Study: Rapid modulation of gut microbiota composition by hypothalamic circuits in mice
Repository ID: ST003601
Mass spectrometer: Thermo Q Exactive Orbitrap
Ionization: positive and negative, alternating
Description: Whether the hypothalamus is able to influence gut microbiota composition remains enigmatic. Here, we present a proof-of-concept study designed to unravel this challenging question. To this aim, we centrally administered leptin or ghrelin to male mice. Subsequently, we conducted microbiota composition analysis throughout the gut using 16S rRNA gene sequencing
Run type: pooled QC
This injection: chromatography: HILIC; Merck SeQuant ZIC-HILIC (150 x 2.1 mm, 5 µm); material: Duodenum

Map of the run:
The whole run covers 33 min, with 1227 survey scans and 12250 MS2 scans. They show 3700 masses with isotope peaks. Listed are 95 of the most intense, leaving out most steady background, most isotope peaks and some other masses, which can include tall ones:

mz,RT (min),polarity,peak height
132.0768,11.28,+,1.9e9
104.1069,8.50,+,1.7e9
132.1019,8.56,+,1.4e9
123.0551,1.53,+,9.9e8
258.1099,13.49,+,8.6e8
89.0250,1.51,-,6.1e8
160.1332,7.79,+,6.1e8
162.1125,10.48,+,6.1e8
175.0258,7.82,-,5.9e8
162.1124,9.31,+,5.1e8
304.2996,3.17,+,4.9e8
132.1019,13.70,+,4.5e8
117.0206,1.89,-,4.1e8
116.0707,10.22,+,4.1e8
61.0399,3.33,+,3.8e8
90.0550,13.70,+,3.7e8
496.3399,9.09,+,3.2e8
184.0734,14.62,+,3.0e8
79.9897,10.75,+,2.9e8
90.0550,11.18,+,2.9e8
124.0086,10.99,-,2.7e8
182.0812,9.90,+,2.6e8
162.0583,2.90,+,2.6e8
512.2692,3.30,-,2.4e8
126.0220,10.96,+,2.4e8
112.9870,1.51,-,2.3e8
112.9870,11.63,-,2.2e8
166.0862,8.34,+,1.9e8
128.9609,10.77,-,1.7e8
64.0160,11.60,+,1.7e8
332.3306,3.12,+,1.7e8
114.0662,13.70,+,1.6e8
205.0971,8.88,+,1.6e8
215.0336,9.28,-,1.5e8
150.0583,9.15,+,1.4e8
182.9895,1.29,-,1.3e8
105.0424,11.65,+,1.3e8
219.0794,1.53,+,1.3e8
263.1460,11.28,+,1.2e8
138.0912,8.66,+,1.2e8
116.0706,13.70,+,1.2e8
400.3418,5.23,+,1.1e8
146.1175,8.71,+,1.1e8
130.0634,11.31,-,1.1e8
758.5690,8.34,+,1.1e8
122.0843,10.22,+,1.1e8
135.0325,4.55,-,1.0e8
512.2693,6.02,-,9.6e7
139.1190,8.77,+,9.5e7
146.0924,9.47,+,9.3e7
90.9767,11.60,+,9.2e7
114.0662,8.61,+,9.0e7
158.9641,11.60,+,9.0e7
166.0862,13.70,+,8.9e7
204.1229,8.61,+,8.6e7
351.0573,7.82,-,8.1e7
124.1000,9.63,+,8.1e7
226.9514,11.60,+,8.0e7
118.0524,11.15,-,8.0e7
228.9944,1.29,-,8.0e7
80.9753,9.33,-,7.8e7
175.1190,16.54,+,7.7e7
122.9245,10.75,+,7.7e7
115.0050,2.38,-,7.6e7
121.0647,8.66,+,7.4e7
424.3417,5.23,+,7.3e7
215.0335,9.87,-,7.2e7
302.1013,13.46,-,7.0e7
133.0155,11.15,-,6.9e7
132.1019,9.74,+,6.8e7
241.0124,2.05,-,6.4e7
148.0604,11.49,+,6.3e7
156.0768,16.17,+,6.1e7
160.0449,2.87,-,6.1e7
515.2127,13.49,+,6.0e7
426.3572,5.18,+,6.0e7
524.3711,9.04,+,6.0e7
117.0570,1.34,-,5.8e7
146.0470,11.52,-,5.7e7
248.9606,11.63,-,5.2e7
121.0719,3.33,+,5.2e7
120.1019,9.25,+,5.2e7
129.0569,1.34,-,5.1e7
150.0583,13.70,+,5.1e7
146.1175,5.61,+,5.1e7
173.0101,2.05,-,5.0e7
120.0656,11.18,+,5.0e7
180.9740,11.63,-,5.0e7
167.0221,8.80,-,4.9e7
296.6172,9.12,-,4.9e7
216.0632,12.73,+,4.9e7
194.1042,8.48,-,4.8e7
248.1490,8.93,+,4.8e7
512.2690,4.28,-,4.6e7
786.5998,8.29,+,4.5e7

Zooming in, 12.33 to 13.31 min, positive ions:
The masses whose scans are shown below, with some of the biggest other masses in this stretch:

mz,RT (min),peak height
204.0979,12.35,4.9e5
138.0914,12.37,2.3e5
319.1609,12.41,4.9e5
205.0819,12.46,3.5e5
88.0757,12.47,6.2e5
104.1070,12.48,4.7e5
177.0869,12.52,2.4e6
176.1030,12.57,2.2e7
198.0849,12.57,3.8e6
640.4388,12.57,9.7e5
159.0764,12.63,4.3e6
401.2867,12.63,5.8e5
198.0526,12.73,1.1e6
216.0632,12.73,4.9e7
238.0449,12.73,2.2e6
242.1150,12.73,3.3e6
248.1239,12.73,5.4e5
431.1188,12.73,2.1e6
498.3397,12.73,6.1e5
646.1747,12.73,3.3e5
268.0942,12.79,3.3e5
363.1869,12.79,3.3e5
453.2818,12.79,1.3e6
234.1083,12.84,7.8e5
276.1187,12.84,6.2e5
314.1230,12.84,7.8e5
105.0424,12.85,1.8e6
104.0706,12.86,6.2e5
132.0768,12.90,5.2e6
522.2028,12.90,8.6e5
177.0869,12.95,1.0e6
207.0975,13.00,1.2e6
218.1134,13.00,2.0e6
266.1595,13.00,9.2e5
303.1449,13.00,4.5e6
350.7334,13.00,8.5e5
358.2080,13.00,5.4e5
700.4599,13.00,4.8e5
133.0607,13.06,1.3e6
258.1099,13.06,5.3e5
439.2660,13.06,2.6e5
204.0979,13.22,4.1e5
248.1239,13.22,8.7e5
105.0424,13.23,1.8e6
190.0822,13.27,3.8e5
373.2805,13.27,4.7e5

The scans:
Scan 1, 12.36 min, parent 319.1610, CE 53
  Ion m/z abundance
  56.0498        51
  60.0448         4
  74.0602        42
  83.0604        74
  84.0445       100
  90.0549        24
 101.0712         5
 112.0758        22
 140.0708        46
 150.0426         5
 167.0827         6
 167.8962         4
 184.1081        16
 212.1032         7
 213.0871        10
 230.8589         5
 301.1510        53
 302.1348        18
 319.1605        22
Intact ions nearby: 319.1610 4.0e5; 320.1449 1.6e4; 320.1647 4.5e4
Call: Ion C12H23N4O6+, likely [M+H]+ of C12H22N4O6; structure open.
Candidates for C12H22N4O6 [M+H]+, with the chance of each: Gln-Thr-Ala, CC(NC(=O)C(NC(=O)C(N)CCC(N)=O)C(C)O)C(=O)O, p=0.44 | not listed, p=0.56
Peak formulas, by exact mass: 56.0498 C3H6N+ | 60.0448 C2H6NO+ | 74.0602 C3H8NO+ | 83.0604 C4H7N2+ | 84.0445 C4H6NO+ | 90.0549 C3H8NO2+ | 101.0712 C4H9N2O+ | 112.0758 C6H10NO+ | 140.0708 C7H10NO2+ | 184.1081 C8H14N3O2+ | 212.1032 C9H14N3O3+ | 213.0871 C9H13N2O4+ | 301.1510 C12H21N4O5+ | 302.1348 C12H20N3O6+ | 319.1605 C12H23N4O6+ precursor

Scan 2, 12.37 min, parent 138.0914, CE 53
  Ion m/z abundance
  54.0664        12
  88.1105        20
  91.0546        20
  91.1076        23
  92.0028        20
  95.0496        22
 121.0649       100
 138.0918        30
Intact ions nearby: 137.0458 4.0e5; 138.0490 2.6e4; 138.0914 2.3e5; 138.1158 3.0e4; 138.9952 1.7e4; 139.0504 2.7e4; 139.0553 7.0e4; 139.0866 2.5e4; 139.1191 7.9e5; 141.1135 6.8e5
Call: Composition C8H12NO+; not identified further. Likely class: Benzene and substituted derivatives.
Peak formulas, by exact mass: 91.0546 C7H7+ | 95.0496 C6H7O+ | 121.0649 C8H9O+ | 138.0918 C8H12NO+ precursor

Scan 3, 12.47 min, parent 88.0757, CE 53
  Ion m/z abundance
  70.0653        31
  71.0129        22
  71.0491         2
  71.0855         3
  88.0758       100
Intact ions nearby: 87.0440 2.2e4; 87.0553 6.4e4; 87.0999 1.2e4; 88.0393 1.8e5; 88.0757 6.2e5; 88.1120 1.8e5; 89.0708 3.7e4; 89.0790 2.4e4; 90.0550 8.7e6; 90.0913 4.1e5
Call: Ion C4H10NO+, likely [M+H]+ of C4H9NO; structure open.
Candidates for C4H9NO [M+H]+, with the chance of each: 2-(1-Aziridinyl)ethanol, OCCN1CC1, p=0.32 | pyrrolidin-3-ol, OC1CCNC1, p=0.06 | 3-aminobutan-2-one, CC(=O)C(C)N, p=0.05 | not listed, p=0.57
Peak formulas, by exact mass: 70.0653 C4H8N+ | 71.0491 C4H7O+ | 88.0758 C4H10NO+ precursor

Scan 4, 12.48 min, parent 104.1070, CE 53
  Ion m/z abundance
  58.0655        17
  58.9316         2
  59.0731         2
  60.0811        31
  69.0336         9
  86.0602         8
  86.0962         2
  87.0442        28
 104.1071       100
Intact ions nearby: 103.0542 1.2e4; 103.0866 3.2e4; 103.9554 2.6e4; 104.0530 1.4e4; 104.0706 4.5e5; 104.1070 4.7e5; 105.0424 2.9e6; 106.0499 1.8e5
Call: [M]+ of C5H14NO: Choline, C[N+](C)(C)CCO.
Candidates for C5H14NO [M]+, with the chance of each: Choline, C[N+](C)(C)CCO, p=0.96 | not listed, p=0.04
Peak formulas, by exact mass: 58.0655 C3H8N+ dimethyliminium | 60.0811 C3H10N+ protonated trimethylamine | 86.0962 C5H12N+ | 104.1071 C5H14NO+ precursor

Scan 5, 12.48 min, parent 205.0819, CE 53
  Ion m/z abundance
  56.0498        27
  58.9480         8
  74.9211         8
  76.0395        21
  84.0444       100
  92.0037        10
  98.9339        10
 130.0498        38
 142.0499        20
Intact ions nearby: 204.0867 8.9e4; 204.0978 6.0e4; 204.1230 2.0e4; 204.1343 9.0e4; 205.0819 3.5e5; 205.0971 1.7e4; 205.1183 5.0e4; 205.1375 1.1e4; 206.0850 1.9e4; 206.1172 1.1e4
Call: [M+H]+ of C7H12N2O5, probably Glutamylglycine, NC(CCC(=O)NCC(=O)O)C(=O)O.
Candidates for C7H12N2O5 [M+H]+, with the chance of each: Glutamylglycine, NC(CCC(=O)NCC(=O)O)C(=O)O, p=0.77 | not listed, p=0.23
Peak formulas, by exact mass: 56.0498 C3H6N+ | 76.0395 C2H6NO2+ | 84.0444 C4H6NO+ | 130.0498 C5H8NO3+ | 142.0499 C6H8NO3+

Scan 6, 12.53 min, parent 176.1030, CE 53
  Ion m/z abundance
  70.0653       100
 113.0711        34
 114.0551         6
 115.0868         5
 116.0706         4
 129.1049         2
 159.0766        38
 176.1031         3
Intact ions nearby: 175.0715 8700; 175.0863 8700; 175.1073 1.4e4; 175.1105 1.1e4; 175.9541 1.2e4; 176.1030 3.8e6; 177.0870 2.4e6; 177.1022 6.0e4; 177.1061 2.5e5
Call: Level 2: Citrulline | C6H13N3O3 | [M+H]+ | NC(=O)NCCCC(N)C(=O)O.
Peak formulas, by exact mass: 70.0653 C4H8N+ | 113.0711 C5H9N2O+ | 114.0551 C5H8NO2+ | 115.0868 C5H11N2O+ | 116.0706 C5H10NO2+ | 159.0766 C6H11N2O3+ | 176.1031 C6H14N3O3+ precursor

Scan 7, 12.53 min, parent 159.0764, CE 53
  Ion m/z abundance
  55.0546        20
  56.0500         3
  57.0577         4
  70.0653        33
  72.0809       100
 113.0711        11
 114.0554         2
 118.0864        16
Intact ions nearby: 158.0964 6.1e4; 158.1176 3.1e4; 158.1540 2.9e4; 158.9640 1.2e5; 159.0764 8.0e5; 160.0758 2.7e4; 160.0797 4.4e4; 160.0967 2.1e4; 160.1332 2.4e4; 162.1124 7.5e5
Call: Composition C6H11N2O3+; not identified further.
Peak formulas, by exact mass: 55.0546 C4H7+ | 70.0653 C4H8N+ | 72.0809 C4H10N+ | 113.0711 C5H9N2O+

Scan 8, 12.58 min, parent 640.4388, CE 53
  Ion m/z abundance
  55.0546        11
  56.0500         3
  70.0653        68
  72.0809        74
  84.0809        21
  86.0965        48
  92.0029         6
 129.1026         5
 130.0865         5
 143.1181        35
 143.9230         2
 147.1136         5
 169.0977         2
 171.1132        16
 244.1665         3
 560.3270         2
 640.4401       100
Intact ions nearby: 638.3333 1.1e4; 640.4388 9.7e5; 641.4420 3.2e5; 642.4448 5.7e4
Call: Ion C31H58N7O7+, likely [M+H]+ of C31H57N7O7; structure open.
Peak formulas, by exact mass: 55.0546 C4H7+ | 70.0653 C4H8N+ | 72.0809 C4H10N+ | 84.0809 C5H10N+ | 86.0965 C5H12N+ | 129.1026 C6H13N2O+ | 130.0865 C6H12NO2+ | 143.1181 C7H15N2O+ | 147.1136 C6H15N2O2+ | 171.1132 C8H15N2O2+ | 640.4401 C31H58N7O7+ precursor

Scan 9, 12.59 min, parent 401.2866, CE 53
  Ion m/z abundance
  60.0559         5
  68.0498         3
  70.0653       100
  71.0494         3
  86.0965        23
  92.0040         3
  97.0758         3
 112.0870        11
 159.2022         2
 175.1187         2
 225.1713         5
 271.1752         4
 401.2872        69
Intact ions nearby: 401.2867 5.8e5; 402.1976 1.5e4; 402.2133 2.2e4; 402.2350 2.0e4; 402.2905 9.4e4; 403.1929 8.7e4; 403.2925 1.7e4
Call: Ion C18H37N6O4+, likely [M+H]+ of C18H36N6O4; structure open.
Peak formulas, by exact mass: 70.0653 C4H8N+ | 86.0965 C5H12N+ | 112.0870 C5H10N3+ | 225.1713 C11H21N4O+ | 401.2872 C18H37N6O4+ precursor

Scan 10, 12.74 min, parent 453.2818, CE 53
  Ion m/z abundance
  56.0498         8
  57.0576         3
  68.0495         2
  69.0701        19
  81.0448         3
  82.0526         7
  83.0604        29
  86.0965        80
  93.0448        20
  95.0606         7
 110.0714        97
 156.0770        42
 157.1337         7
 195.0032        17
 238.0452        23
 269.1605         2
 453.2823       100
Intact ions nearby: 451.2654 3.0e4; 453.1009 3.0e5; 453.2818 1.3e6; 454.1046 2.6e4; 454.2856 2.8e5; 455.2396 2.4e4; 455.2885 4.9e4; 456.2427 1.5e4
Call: Composition C21H37N6O5+; not identified further. Likely class: Polypeptides.
Peak formulas, by exact mass: 56.0498 C3H6N+ | 69.0701 C5H9+ | 83.0604 C4H7N2+ | 86.0965 C5H12N+ | 93.0448 C5H5N2+ | 95.0606 C5H7N2+ | 110.0714 C5H8N3+ | 156.0770 C6H10N3O2+ | 157.1337 C8H17N2O+ | 238.0452 C9H8N3O5+ | 453.2823 C21H37N6O5+ precursor

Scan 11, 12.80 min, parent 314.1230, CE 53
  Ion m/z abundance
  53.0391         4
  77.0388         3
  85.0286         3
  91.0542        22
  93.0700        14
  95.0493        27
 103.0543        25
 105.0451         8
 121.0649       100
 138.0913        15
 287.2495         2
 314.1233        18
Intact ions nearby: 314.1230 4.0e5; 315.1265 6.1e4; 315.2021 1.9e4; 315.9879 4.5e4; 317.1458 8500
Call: Composition C14H20NO7+; not identified further.
Peak formulas, by exact mass: 91.0542 C7H7+ | 93.0700 C7H9+ | 95.0493 C6H7O+ | 103.0543 C8H7+ | 121.0649 C8H9O+ | 138.0913 C8H12NO+ | 314.1233 C14H20NO7+ precursor

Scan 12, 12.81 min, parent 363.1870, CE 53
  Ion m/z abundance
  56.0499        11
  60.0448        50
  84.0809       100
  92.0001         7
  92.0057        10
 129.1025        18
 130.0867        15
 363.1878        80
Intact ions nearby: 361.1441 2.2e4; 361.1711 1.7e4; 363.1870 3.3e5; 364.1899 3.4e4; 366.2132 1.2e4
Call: Ion C14H27N4O7+, likely [M+H]+ of C14H26N4O7; structure open.
Candidates for C14H26N4O7 [M+H]+, with the chance of each: Ser-Glu-Lys, NCCCCC(NC(=O)C(CCC(=O)O)NC(=O)C(N)CO)C(=O)O, p=0.13 | glutamylseryllysine, NCCCCC(NC(=O)C(CO)NC(=O)C(N)CCC(=O)O)C(=O)O, p=0.04 | not listed, p=0.83
Peak formulas, by exact mass: 56.0499 C3H6N+ | 60.0448 C2H6NO+ | 84.0809 C5H10N+ | 129.1025 C6H13N2O+ | 130.0867 C6H12NO2+ | 363.1878 C14H27N4O7+ precursor

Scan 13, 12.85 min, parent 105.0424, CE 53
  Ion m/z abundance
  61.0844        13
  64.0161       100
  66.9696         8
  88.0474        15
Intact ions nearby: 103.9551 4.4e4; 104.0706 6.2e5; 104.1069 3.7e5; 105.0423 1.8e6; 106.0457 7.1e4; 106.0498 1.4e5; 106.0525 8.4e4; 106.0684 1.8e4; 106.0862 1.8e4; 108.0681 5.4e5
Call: Composition C4H6N2Na+; not identified further. Another ion of the same compound would help confirm this.
Peak formulas, by exact mass: 64.0161 C2H3NNa+

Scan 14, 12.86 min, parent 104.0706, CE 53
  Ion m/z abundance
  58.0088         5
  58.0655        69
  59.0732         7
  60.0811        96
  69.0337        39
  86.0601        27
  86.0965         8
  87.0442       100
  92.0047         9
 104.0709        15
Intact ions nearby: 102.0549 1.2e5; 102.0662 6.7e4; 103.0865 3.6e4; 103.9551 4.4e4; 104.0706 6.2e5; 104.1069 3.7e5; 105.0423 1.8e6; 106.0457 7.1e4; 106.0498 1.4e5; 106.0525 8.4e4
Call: Ion C4H10NO2+, likely [M+H]+ of C4H9NO2; structure open.
Candidates for C4H9NO2 [M+H]+, with the chance of each: gamma-Aminobutyric acid, NCCCC(=O)O, p=0.29 | 3-Aminobutanoic acid, CC(N)CC(=O)O, p=0.04 | not listed, p=0.67
Peak formulas, by exact mass: 58.0655 C3H8N+ | 60.0811 C3H10N+ | 69.0337 C4H5O+ | 86.0601 C4H8NO+ | 87.0442 C4H7O2+ | 104.0709 C4H10NO2+ precursor

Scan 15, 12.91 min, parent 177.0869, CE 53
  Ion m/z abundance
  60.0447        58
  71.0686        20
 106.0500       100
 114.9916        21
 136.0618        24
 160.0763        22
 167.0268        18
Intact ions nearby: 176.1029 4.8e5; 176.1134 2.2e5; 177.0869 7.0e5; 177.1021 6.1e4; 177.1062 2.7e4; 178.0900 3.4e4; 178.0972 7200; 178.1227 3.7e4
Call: Best ion formula, uncertain: C6H13N2O4+.
Peak formulas, by exact mass: 60.0447 C2H6NO+ | 106.0500 C3H8NO3+

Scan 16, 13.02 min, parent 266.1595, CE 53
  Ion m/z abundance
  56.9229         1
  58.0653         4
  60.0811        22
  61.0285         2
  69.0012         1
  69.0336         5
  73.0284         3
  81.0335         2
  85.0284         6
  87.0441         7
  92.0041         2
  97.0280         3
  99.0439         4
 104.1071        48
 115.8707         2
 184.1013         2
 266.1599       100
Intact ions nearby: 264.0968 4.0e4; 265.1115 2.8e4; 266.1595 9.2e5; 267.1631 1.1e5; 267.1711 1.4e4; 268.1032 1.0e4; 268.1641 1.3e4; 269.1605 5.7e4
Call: Composition C11H24NO6+; not identified further.
Peak formulas, by exact mass: 58.0653 C3H8N+ | 60.0811 C3H10N+ | 61.0285 C2H5O2+ | 69.0336 C4H5O+ | 73.0284 C3H5O2+ | 81.0335 C5H5O+ | 85.0284 C4H5O2+ | 87.0441 C4H7O2+ | 97.0280 C5H5O2+ | 99.0439 C5H7O2+ | 104.1071 C5H14NO+ | 266.1599 C11H24NO6+ precursor

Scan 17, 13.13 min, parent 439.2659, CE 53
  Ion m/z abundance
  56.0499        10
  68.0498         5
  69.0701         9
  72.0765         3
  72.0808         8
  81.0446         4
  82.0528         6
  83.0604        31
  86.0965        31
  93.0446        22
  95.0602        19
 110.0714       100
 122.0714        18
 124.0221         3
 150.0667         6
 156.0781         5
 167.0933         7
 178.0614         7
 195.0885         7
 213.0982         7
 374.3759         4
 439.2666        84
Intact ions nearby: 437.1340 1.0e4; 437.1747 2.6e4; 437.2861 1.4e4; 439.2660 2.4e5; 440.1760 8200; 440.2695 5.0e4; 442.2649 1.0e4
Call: Ion C20H35N6O5+, likely [M+H]+ of C20H34N6O5; structure open. Likely class: Polypeptides.
Peak formulas, by exact mass: 56.0499 C3H6N+ | 68.0498 C4H6N+ | 69.0701 C5H9+ | 72.0808 C4H10N+ | 81.0446 C4H5N2+ | 83.0604 C4H7N2+ | 86.0965 C5H12N+ | 93.0446 C5H5N2+ | 95.0602 C5H7N2+ | 110.0714 C5H8N3+ | 122.0714 C6H8N3+ | 150.0667 C7H8N3O+ | 167.0933 C7H11N4O+ | 178.0614 C8H8N3O2+ | 195.0885 C8H11N4O2+ | 213.0982 C8H13N4O3+ | 439.2666 C20H35N6O5+ precursor

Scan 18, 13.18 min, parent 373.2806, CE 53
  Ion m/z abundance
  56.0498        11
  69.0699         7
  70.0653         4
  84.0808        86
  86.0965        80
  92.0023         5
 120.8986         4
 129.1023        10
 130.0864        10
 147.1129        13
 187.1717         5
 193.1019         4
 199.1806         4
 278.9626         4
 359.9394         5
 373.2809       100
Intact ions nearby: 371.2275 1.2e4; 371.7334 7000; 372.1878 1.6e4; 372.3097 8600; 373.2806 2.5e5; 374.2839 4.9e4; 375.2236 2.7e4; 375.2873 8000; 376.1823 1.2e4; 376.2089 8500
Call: [M+H]+ of C18H36N4O4. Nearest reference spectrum isoleucylisoleucyllysine, CCC(C)C(N)C(=O)NC(C(=O)NC(CCCCN)C(=O)O)C(C)CC; the fit is partial, so an isomer is as likely.
Peak formulas, by exact mass: 70.0653 C4H8N+ | 84.0808 C5H10N+ | 86.0965 C5H12N+ | 129.1023 C6H13N2O+ | 130.0864 C6H12NO2+ | 147.1129 C6H15N2O2+ | 199.1806 C11H23N2O+ | 373.2809 C18H37N4O4+ precursor

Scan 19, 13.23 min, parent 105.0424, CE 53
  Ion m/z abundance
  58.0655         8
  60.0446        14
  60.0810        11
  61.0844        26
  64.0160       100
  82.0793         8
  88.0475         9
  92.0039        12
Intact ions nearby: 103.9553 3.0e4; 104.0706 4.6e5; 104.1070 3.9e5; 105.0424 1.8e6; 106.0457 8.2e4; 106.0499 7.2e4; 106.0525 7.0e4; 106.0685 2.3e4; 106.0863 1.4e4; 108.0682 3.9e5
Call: Composition C4H6N2Na+; not identified further. Another ion of the same compound would help confirm this.
Peak formulas, by exact mass: 64.0160 C2H3NNa+

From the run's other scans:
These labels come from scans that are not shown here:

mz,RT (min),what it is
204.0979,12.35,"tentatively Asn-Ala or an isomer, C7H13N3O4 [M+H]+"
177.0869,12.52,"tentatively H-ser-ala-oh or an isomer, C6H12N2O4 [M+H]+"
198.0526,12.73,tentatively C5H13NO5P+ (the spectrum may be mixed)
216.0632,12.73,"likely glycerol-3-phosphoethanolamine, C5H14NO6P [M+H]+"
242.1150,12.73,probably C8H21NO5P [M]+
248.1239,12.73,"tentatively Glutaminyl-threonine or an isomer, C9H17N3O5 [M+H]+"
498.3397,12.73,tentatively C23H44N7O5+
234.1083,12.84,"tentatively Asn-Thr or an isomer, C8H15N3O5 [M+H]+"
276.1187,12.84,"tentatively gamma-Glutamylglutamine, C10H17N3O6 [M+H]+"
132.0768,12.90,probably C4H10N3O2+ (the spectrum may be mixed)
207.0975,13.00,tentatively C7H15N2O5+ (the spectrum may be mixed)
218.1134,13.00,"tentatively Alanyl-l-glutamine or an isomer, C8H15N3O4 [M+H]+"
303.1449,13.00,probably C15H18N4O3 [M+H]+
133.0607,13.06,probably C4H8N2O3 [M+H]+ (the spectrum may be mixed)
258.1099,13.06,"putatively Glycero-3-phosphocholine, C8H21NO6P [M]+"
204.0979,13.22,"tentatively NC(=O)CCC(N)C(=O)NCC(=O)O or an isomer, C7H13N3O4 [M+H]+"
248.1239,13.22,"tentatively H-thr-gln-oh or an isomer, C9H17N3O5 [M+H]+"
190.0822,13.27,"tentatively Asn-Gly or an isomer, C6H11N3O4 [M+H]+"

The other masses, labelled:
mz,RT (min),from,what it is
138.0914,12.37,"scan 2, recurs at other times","C8H12NO+ (perhaps background, or a peak's tail)"
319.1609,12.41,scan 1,probably C12H22N4O6 [M+H]+
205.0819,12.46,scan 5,"likely Glutamylglycine, C7H12N2O5 [M+H]+"
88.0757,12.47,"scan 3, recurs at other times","probably C4H9NO [M+H]+ (perhaps background, or a peak's tail)"
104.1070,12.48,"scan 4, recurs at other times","Choline, C5H14NO [M]+ (perhaps background, or a peak's tail)"
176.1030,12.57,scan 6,"putatively Citrulline, C6H13N3O3 [M+H]+"
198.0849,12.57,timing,probably [M+Na]+ of the molecule that gives 176.1030 (putatively Citrulline)
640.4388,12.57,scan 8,probably C31H57N7O7 [M+H]+
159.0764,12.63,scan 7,C6H11N2O3+
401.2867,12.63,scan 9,probably C18H36N6O4 [M+H]+
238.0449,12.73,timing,probably [M+Na]+ of the molecule that gives 216.0632 (likely glycerol-3-phosphoethanolamine)
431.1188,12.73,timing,probably [2M+H]+ of the molecule that gives 216.0632 (likely glycerol-3-phosphoethanolamine)
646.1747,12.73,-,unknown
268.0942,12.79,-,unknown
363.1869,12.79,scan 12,probably C14H26N4O7 [M+H]+
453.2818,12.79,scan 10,C21H37N6O5+
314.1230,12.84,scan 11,C14H20NO7+
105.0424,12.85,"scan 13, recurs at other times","probably C4H6N2Na+ (perhaps background, or a peak's tail)"
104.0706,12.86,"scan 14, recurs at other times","probably C4H9NO2 [M+H]+ (perhaps background, or a peak's tail)"
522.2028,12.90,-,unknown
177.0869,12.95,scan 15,tentatively C6H13N2O4+
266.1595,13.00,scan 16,C11H24NO6+
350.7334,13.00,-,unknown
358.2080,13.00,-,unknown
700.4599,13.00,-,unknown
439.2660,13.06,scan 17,probably C20H34N6O5 [M+H]+
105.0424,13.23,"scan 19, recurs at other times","probably C4H6N2Na+ (perhaps background, or a peak's tail)"
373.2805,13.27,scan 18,"tentatively isoleucylisoleucyllysine or an isomer, C18H36N4O4 [M+H]+"

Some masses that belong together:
- At 12.57 min, 2 masses probably come from one molecule, putatively Citrulline (C6H13N3O3): 176.1030 [M+H]+ and 198.0849 [M+Na]+.
- At 12.73 min, 3 masses probably come from one molecule, likely glycerol-3-phosphoethanolamine (C5H14NO6P): 216.0632 [M+H]+, 238.0449 [M+Na]+ and 431.1188 [2M+H]+.